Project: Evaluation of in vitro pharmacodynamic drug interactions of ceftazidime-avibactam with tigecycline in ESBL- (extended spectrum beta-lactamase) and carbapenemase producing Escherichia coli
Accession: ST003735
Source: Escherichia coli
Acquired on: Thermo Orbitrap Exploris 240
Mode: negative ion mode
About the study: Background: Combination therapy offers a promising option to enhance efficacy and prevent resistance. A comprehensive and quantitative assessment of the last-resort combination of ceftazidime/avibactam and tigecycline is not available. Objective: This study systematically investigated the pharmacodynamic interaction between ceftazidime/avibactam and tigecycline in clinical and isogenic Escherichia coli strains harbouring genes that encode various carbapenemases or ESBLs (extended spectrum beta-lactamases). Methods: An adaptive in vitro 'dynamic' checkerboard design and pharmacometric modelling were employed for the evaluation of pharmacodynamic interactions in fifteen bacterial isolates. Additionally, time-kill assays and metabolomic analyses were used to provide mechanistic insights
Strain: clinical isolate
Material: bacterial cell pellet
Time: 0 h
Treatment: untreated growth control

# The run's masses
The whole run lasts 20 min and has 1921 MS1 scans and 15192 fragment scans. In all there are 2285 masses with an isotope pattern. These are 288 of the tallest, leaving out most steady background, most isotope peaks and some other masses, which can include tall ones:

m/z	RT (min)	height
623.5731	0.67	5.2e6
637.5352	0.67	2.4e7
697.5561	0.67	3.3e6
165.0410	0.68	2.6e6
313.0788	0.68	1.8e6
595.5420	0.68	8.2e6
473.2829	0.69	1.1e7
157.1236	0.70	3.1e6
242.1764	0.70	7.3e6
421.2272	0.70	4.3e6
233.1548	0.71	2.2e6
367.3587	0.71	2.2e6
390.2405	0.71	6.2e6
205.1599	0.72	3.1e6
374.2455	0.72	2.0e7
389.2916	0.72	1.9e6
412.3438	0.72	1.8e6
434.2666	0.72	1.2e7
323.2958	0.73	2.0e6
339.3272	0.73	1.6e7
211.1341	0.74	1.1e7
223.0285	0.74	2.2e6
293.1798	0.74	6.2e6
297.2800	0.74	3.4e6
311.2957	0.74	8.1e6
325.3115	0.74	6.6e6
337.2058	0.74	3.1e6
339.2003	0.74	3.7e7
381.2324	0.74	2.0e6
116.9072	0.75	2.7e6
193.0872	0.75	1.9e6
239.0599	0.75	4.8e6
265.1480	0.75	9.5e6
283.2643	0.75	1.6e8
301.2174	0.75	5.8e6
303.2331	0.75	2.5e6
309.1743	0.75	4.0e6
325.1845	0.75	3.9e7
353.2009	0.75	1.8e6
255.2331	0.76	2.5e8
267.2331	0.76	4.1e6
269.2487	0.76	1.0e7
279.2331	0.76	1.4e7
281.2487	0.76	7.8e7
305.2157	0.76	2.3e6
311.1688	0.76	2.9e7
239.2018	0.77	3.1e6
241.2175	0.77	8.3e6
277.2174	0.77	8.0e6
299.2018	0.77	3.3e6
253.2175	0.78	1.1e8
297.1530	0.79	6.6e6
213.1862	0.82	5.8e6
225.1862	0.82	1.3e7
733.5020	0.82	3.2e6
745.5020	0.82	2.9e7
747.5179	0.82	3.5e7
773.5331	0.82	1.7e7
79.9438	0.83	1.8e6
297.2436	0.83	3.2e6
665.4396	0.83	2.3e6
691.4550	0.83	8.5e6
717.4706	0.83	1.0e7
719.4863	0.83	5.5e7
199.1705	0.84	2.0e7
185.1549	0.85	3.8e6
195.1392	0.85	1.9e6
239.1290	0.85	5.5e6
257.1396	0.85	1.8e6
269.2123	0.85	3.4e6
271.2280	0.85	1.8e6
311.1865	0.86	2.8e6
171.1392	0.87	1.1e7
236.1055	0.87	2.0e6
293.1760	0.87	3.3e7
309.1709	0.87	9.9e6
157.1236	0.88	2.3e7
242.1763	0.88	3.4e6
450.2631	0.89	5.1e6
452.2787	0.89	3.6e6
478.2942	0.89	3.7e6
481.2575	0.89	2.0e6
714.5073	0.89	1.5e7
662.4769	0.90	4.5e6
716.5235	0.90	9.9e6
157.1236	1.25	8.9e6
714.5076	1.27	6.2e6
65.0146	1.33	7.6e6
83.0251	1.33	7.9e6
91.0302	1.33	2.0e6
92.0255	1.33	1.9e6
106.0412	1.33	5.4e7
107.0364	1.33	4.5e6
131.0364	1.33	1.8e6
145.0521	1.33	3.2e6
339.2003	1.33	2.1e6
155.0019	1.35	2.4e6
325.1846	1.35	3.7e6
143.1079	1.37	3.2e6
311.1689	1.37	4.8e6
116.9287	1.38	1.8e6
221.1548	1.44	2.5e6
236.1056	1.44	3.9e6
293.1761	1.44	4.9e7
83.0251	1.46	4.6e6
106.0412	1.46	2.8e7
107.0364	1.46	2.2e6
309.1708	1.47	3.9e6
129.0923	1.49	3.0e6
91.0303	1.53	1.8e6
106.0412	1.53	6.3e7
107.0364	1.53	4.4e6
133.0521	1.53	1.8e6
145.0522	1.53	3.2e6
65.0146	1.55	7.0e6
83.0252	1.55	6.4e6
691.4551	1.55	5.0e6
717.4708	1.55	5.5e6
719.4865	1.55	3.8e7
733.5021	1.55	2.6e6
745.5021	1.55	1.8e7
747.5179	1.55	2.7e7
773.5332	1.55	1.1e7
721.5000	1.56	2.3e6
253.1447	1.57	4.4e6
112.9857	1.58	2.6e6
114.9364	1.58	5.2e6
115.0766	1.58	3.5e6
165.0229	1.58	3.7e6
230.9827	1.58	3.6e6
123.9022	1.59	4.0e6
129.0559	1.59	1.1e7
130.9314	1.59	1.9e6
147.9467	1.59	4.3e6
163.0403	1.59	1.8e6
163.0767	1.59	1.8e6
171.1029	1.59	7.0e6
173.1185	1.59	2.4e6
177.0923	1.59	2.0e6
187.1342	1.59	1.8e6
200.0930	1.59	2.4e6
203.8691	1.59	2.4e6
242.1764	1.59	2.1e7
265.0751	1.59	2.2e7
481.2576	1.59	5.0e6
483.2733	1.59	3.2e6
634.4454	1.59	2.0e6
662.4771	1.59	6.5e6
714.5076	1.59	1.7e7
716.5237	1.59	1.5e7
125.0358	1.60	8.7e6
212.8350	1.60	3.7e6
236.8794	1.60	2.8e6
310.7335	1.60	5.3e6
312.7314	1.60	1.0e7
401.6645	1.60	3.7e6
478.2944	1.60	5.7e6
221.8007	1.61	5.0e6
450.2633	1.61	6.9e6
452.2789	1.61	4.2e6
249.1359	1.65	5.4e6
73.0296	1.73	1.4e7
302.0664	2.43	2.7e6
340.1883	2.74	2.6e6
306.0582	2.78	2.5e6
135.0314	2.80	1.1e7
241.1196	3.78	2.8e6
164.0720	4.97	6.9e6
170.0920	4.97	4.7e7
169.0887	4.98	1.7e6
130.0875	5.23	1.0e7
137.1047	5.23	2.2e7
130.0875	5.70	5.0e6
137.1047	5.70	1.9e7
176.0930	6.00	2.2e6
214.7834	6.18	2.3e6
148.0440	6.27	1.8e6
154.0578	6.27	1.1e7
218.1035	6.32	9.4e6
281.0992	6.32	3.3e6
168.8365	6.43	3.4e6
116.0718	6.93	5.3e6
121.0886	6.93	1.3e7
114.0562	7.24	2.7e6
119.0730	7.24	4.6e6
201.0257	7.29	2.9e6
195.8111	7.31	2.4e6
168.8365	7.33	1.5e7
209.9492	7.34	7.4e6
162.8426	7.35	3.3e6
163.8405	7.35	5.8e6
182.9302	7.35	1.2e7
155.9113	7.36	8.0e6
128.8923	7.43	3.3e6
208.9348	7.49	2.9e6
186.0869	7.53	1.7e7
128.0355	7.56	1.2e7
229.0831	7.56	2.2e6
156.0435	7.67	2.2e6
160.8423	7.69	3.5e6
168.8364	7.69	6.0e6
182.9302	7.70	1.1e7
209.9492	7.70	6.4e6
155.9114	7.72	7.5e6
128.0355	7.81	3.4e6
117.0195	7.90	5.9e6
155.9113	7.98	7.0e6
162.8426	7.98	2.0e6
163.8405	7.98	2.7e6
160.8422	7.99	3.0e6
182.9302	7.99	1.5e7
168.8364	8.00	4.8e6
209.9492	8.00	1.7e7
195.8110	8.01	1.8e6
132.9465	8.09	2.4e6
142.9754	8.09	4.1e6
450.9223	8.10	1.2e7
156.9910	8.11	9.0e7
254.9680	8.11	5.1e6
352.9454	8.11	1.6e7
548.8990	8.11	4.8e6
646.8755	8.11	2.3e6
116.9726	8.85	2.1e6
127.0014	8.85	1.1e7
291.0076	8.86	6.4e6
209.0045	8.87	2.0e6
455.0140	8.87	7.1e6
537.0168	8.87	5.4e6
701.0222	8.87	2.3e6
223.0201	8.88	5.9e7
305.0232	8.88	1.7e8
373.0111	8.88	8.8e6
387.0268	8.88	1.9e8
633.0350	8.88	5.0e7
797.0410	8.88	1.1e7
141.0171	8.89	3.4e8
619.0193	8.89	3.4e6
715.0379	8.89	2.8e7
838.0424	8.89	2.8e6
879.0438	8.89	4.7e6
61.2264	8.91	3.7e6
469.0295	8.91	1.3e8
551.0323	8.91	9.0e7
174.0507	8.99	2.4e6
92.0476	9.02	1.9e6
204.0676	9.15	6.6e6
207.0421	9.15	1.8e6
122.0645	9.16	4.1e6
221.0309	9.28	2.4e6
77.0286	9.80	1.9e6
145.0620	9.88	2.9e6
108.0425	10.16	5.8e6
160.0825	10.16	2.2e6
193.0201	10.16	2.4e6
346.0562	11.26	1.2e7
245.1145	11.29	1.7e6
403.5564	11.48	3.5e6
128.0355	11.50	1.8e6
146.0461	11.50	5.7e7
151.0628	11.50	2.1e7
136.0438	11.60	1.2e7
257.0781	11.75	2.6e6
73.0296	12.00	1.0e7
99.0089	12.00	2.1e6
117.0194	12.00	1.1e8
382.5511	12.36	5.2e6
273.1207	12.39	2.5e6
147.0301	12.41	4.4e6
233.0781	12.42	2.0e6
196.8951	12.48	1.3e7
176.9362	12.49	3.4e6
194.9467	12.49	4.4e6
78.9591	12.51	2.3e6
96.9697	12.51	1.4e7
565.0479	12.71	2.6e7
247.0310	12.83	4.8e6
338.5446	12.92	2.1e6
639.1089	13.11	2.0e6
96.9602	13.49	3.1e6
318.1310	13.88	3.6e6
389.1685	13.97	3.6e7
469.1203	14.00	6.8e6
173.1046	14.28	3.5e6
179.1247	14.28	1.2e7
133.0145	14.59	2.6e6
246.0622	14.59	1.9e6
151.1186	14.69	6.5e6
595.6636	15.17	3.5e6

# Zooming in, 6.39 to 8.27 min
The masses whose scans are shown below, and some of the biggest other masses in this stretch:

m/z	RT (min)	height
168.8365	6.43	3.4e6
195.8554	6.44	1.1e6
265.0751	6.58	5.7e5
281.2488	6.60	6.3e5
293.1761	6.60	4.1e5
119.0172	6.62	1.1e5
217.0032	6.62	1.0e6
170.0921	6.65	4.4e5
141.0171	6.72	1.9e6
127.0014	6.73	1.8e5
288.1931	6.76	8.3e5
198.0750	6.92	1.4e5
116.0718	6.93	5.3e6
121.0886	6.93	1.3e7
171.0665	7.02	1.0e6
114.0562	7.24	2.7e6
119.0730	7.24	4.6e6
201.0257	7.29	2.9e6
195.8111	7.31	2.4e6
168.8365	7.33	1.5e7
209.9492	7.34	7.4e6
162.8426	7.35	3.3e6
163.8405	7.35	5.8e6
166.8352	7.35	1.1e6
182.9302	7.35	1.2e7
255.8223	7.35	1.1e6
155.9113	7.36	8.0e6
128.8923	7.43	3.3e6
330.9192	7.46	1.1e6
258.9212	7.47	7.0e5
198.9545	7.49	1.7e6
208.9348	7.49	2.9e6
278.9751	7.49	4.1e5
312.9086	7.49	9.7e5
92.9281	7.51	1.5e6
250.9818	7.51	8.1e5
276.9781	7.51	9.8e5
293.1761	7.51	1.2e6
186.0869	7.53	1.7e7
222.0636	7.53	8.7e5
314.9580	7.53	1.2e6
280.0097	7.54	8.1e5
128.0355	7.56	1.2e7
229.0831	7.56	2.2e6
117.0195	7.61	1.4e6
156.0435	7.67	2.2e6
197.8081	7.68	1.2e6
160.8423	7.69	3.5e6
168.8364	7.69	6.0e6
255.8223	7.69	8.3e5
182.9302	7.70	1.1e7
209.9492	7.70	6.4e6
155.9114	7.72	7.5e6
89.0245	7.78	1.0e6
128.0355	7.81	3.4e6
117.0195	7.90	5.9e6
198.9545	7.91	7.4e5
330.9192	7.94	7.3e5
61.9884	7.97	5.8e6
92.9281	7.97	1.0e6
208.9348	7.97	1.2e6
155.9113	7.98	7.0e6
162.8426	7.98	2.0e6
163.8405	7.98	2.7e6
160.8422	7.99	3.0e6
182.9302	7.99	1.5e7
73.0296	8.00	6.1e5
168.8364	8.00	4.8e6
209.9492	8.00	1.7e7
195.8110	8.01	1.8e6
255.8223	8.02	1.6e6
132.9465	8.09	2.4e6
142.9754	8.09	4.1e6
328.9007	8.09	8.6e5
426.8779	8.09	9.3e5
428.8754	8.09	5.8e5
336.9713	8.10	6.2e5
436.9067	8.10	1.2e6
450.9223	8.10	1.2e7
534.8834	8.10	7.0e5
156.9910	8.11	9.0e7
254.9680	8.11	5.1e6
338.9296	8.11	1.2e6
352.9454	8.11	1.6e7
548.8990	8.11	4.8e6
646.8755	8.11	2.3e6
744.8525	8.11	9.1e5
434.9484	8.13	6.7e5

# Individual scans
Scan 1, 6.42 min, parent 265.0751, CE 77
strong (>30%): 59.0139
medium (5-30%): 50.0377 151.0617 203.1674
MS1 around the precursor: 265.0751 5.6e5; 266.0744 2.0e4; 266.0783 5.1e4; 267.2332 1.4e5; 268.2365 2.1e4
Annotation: Ion formula probably C10H17O6S-. (p = 0.62).
Peak formulas, by exact mass: 59.0139 C2H3O2-; 151.0617 C5H11O5- (loss of C5H6OS)

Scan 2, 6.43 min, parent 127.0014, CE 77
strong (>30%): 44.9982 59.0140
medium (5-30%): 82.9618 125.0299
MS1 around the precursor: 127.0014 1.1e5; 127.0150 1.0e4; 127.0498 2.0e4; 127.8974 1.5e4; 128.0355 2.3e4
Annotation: Probably not a sample metabolite as such: salt cluster ion, C3H4O4Na-. A better scan would help confirm this. (p = 0.95)

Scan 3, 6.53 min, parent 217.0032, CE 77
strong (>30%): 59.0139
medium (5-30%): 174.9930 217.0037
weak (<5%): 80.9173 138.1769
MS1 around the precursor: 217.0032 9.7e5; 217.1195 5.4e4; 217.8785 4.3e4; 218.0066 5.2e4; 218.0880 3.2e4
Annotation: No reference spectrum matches. Formula candidates: C4H11O6P2-, score 0.16. Neutral losses: C2H2O to 174.9930.

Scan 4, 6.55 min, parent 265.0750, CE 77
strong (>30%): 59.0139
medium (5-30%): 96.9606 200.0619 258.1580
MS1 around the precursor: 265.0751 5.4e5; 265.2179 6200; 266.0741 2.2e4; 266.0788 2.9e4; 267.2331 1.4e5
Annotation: Ion formula probably C10H17O6S-. A better scan would help confirm this. (p = 0.86).
Peak formulas, by exact mass: 59.0139 C2H3O2-; 96.9606 HO4S- (loss of C10H16O2)

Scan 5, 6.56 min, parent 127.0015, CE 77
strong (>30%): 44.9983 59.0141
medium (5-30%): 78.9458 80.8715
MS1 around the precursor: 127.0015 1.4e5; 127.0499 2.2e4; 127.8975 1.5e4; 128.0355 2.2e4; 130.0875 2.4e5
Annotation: Probably not a sample metabolite as such: salt cluster ion, C3H4O4Na-. (p = 0.96)

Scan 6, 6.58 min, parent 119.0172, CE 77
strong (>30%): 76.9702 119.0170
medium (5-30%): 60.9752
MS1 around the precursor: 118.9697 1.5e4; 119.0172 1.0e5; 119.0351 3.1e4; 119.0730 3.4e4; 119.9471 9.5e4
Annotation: Ion formula probably C4H7O2S-. (p = 0.51). Class: Sulfonyls.
Peak formulas, by exact mass: 60.9752 CHOS- (loss of C3H6O); 76.9702 CHO2S- (loss of C3H6); 119.0170 precursor

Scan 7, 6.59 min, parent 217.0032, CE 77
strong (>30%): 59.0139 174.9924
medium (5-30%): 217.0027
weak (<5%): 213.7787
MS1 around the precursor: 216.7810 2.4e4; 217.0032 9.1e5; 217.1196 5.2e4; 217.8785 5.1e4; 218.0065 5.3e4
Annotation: Likely formula C3H8O6S ([M+HCOO]-, ion C4H9O8S-). Another ion of the same compound would help confirm this. (p = 0.72).
Peak formulas, by exact mass: 59.0139 C2H3O2- (loss of C2H6O6S); 174.9924 C2H7O7S- (loss of C2H2O); 217.0027 precursor

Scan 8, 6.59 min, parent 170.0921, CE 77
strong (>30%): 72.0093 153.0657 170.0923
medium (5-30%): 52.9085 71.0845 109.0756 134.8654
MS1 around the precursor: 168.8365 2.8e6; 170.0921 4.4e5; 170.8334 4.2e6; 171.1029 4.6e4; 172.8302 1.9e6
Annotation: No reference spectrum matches. No confident formula. Neutral losses: NH3 to 153.0657.

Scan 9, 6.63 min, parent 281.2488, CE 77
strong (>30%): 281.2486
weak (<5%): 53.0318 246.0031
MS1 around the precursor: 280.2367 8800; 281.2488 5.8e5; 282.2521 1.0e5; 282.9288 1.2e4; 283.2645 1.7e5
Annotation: Ion formula C18H33O2-; adduct and structure open. A better scan would help confirm this.

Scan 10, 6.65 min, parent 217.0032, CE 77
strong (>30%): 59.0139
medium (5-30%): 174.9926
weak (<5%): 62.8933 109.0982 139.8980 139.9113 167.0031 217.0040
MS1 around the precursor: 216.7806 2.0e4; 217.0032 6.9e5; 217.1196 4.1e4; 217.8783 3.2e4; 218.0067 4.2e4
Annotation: Ion formula probably C4H9O8S-. Another ion of the same compound would help confirm this. (p = 0.64).
Peak formulas, by exact mass: 59.0139 C2H3O2- (loss of C2H6O6S); 174.9926 C2H7O7S- (loss of C2H2O); 217.0040 precursor

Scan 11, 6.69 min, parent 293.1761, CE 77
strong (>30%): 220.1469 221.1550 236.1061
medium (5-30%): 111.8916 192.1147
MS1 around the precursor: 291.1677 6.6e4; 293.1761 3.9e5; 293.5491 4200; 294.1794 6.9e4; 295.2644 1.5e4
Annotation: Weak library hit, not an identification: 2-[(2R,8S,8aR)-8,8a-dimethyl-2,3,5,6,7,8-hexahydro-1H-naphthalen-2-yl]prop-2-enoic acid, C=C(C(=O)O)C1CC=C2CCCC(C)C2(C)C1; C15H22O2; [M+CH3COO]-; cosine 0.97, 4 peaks. Formula candidates: C17H25O4-, score 0.90.

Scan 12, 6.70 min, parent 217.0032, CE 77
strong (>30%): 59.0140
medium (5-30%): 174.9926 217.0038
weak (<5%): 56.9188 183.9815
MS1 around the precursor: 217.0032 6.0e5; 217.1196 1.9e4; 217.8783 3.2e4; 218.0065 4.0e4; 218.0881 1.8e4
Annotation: Ion formula probably C4H9O8S-. Another ion of the same compound would help confirm this. (p = 0.65).
Peak formulas, by exact mass: 59.0140 C2H3O2- (loss of C2H6O6S); 174.9926 C2H7O7S- (loss of C2H2O); 217.0038 precursor

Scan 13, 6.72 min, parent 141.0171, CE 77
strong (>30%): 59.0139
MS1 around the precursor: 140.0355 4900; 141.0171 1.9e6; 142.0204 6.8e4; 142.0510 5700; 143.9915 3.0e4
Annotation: Ion formula probably C4H6NaO4-. Another ion of the same compound would help confirm this. (p = 0.82).
Peak formulas, by exact mass: 59.0139 C2H3O2- (loss of C2H3NaO2)

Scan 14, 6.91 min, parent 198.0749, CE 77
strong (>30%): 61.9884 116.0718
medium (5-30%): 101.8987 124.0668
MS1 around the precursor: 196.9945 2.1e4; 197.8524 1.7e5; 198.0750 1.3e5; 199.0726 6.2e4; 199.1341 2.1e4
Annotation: Ion formula C7H13NNaO4-; adduct and structure open. Another ion of the same compound would help confirm this. (p = 0.91).
Peak formulas, by exact mass: 116.0718 C5H10NO2- (loss of C2H3NaO2)

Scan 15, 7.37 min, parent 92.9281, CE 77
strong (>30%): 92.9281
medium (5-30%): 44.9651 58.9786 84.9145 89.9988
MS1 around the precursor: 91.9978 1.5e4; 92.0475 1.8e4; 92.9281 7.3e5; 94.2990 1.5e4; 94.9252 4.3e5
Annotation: Likely inorganic or metal-containing ion. (p = 0.65)

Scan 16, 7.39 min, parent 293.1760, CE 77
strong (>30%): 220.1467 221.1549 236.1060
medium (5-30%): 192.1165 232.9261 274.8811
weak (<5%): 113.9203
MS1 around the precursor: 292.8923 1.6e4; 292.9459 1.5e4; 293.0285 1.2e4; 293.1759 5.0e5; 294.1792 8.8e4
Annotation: Level 4: C17H25O4-.
Peak formulas, by exact mass: 220.1467 C14H20O2-•; 221.1549 C14H21O2- (loss of C3H4O2); 236.1060 C13H16O4-•

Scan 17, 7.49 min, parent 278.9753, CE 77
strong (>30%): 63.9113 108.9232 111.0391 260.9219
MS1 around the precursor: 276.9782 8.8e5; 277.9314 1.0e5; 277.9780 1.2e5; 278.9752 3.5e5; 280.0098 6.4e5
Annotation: Likely inorganic or metal-containing ion. (p = 0.65)

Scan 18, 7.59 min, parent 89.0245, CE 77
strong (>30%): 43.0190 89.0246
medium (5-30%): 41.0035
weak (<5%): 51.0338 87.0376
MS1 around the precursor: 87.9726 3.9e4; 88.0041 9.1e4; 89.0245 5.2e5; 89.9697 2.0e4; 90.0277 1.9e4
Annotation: Ion formula C3H5O3-; adduct and structure open. (p = 1.00).
Peak formulas, by exact mass: 41.0035 C2HO- (loss of CH4O2); 43.0190 C2H3O- (loss of CH2O2); 89.0246 precursor

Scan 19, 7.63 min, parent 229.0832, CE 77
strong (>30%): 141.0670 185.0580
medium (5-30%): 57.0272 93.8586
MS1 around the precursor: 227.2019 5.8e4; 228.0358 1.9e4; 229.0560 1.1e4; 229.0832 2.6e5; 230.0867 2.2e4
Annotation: Ion formula C9H13N2O5-; adduct and structure open. (p = 0.97).
Peak formulas, by exact mass: 141.0670 C6H9N2O2- (loss of C3H4O3)
Possible structures for C9H14N2O5 [M-H]- (probability): CC(O)C(NC(=O)C1CCC(=O)N1)C(=O)O (0.13); CC=C(NC=O)C(=O)NC(C(=O)O)C(C)O (in silico) (0.10); CC(O)C1NC(=O)C(CCC(=O)O)NC1=O (in silico) (0.05); not listed (0.72)

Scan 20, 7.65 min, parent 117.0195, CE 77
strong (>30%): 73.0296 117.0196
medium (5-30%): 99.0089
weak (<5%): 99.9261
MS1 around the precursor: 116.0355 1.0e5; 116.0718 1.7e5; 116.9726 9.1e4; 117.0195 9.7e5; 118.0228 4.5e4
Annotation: Likely formula C4H6O4 ([M-H]-, ion C4H5O4-). (p = 0.97).
Peak formulas, by exact mass: 73.0296 C3H5O2- (loss of CO2); 99.0089 C4H3O3- (loss of H2O); 117.0196 precursor
Possible structures for C4H6O4 [M-H]- (probability): Succinic acid, O=C(O)CCC(=O)O (0.37); not listed (0.63)

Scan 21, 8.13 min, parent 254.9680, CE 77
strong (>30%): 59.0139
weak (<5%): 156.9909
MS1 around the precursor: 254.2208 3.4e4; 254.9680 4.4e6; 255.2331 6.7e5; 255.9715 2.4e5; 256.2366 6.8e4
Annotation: Probably not a sample metabolite as such: salt cluster ion, C6H9O6K2-. (p = 0.97)

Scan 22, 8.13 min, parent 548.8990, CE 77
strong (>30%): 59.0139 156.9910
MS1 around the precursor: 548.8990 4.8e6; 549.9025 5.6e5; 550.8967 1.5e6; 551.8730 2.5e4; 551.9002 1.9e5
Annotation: Probably not a sample metabolite as such: salt cluster ion, C6H12O18P2Na5-. (p = 0.90)

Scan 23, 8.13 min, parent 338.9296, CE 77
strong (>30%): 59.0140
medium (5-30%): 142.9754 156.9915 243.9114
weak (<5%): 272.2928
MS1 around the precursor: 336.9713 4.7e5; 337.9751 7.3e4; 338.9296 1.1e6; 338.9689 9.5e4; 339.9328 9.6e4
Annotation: Probably not a sample metabolite as such: salt cluster ion, C5H10O10PK2-. (p = 0.94)

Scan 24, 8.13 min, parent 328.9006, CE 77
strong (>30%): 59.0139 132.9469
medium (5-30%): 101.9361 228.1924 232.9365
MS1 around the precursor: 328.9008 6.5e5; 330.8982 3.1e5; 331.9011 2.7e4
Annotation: Probably not a sample metabolite as such: salt cluster ion, C4H9O8ClPK2-. A better scan would help confirm this. (p = 0.90)

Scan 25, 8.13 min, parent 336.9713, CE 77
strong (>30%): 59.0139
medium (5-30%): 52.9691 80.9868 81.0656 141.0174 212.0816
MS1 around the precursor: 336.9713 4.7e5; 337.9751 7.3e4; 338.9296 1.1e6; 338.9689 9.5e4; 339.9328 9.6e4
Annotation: Probably not a sample metabolite as such: salt cluster ion, C8H12O8NaK2-. (p = 0.82)

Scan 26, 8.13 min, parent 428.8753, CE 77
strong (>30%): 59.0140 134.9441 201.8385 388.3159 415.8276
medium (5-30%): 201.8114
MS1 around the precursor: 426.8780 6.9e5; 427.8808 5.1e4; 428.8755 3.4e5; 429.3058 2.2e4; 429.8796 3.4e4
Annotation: Likely inorganic or metal-containing ion. (p = 0.65)

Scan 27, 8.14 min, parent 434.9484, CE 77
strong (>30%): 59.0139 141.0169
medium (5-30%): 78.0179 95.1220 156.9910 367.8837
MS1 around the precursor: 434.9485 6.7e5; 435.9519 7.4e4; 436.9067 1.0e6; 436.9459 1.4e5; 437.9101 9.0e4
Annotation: Probably not a sample metabolite as such: salt cluster ion, C8H15O12PNaK2-. (p = 0.86)

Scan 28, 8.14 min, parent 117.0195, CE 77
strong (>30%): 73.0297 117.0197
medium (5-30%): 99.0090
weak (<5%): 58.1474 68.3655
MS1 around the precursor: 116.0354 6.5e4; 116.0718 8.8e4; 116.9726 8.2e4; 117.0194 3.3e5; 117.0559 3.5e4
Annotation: Tentatively Succinic acid, O=C(O)CCC(=O)O (C4H6O4, [M-H]-). (p = 0.50).
Peak formulas, by exact mass: 73.0297 C3H5O2- (loss of CO2); 99.0090 C4H3O3- (loss of H2O); 117.0197 precursor
Possible structures for C4H6O4 [M-H]- (probability): Succinic acid, O=C(O)CCC(=O)O (0.50); not listed (0.50)

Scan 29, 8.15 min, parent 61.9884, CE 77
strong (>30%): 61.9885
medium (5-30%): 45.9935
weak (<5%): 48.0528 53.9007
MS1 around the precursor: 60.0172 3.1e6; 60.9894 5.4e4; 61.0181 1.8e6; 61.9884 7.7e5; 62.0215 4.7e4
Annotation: Ion formula NO3-; adduct and structure open. May be an in-source fragment.

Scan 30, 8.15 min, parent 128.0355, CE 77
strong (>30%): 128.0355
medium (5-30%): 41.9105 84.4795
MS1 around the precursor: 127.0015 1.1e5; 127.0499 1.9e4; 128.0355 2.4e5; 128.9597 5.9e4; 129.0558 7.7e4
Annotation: Ion formula C5H6NO3-; adduct and structure open. A better scan would help confirm this.

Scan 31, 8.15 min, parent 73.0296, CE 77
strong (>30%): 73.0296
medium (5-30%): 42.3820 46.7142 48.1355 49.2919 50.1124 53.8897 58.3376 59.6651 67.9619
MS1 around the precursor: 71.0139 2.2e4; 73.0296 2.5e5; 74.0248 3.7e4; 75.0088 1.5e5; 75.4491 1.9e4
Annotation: Ion formula probably C3H5O2-.

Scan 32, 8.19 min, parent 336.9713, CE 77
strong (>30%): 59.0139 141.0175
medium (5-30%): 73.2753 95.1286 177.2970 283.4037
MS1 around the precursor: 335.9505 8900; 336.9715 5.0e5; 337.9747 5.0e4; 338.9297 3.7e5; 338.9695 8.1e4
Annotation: Probably not a sample metabolite as such: salt cluster ion, C8H12O8NaK2-. A better scan would help confirm this. (p = 0.77)

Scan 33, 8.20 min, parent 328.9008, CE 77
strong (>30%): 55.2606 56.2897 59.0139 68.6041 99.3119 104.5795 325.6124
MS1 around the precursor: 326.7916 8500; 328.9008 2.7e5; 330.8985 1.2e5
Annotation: Probably not a sample metabolite as such: salt cluster ion, C4H9O8ClPK2-. A better scan would help confirm this. (p = 0.90)

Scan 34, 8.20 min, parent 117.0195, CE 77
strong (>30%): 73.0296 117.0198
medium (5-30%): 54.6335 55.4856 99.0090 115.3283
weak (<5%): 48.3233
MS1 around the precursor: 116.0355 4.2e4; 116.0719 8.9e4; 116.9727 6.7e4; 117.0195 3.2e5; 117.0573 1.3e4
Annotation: Tentatively Succinic acid, O=C(O)CCC(=O)O (C4H6O4, [M-H]-). (p = 0.50).
Peak formulas, by exact mass: 73.0296 C3H5O2- (loss of CO2); 99.0090 C4H3O3- (loss of H2O); 117.0198 precursor
Possible structures for C4H6O4 [M-H]- (probability): Succinic acid, O=C(O)CCC(=O)O (0.50); not listed (0.50)

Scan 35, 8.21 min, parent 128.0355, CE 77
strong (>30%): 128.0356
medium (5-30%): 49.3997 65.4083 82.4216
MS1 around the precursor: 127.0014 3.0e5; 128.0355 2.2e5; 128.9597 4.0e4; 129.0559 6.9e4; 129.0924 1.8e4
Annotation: Ion formula probably C5H6NO3-. A better scan would help confirm this.

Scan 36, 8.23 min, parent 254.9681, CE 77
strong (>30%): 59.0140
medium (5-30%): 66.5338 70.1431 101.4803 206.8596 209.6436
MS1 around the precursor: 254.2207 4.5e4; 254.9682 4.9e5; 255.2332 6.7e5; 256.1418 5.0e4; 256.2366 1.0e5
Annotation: Probably not a sample metabolite as such: salt cluster ion, C6H9O6K2-. A better scan would help confirm this. (p = 0.95) The spectrum may be mixed.

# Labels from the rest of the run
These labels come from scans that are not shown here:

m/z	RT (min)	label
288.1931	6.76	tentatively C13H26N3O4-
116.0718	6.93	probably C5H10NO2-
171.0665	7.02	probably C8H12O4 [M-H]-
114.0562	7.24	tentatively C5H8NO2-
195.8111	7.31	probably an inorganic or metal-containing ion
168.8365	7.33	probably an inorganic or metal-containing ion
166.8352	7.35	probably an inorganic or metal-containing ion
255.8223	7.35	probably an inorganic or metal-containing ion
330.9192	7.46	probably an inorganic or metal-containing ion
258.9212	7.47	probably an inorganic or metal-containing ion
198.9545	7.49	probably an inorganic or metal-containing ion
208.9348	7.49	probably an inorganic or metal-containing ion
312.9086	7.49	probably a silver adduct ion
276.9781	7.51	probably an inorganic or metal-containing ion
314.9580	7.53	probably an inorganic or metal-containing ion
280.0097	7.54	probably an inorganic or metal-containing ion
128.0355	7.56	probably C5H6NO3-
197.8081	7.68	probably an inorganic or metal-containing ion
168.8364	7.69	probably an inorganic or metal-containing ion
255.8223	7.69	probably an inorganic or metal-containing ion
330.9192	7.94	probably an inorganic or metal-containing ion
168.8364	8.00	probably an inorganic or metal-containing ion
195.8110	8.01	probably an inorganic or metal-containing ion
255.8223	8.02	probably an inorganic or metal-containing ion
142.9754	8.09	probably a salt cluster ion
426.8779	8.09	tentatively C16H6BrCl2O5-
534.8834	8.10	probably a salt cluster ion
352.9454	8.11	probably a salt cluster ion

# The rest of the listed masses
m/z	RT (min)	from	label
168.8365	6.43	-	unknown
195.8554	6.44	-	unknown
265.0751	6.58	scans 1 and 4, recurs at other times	tentatively C10H17O6S- (perhaps background, or a peak's tail)
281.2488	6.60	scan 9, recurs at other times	probably C18H33O2- (perhaps background, or a peak's tail)
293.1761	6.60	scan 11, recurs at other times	unknown (perhaps background, or a peak's tail)
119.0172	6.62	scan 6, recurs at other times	tentatively C4H7O2S- (perhaps background, or a peak's tail)
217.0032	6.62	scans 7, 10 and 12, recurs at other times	probably C3H8O6S [M+HCOO]- (perhaps background, or a peak's tail)
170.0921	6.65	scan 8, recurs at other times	unknown (perhaps background, or a peak's tail)
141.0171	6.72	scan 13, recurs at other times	tentatively C4H6NaO4- (perhaps background, or a peak's tail)
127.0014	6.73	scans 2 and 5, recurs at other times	probably a salt cluster ion (perhaps background, or a peak's tail)
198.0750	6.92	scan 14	probably C7H13NNaO4-
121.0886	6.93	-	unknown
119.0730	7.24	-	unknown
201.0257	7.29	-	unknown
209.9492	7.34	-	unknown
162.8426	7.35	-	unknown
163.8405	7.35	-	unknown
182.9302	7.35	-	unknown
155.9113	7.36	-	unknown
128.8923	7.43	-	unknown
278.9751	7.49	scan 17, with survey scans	probably an isotope peak of 276.9781
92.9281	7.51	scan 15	probably an inorganic or metal-containing ion
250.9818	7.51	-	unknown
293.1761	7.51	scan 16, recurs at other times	C17H25O4- (perhaps background, or a peak's tail)
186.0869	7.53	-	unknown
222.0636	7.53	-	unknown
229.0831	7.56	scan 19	C9H13N2O5-
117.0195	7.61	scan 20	probably C4H6O4 [M-H]-
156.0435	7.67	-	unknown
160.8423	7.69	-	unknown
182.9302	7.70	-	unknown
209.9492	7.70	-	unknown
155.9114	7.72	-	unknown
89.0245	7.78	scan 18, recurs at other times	C3H5O3- (perhaps background, or a peak's tail)
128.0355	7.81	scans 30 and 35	probably C5H6NO3-
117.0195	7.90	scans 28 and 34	tentatively Succinic acid, C4H6O4 [M-H]-
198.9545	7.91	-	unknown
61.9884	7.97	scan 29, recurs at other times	probably NO3- (perhaps background, or a peak's tail)
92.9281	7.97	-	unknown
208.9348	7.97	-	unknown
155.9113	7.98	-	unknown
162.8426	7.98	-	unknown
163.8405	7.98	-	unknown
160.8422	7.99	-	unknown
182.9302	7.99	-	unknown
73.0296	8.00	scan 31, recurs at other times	tentatively C3H5O2- (perhaps background, or a peak's tail)
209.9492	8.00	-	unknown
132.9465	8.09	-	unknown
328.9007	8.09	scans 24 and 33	probably a salt cluster ion
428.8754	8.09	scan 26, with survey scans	probably an isotope peak of 426.8779
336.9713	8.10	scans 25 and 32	probably a salt cluster ion
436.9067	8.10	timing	probably [M+HCOO]- of the molecule that gives 426.8779 (tentatively C16H6BrClO5)
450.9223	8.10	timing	probably [M+CH3COO]- of the molecule that gives 426.8779 (tentatively C16H6BrClO5)
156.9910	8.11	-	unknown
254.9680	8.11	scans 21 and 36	probably a salt cluster ion
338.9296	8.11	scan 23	probably a salt cluster ion
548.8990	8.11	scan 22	probably a salt cluster ion
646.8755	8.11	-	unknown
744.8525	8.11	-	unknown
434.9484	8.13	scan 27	probably a salt cluster ion

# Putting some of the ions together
- At 8.09 min, 3 masses probably come from one molecule, C16H6BrClO5: 426.8779 [M+Cl]-, 436.9067 [M+HCOO]- and 450.9223 [M+CH3COO]-.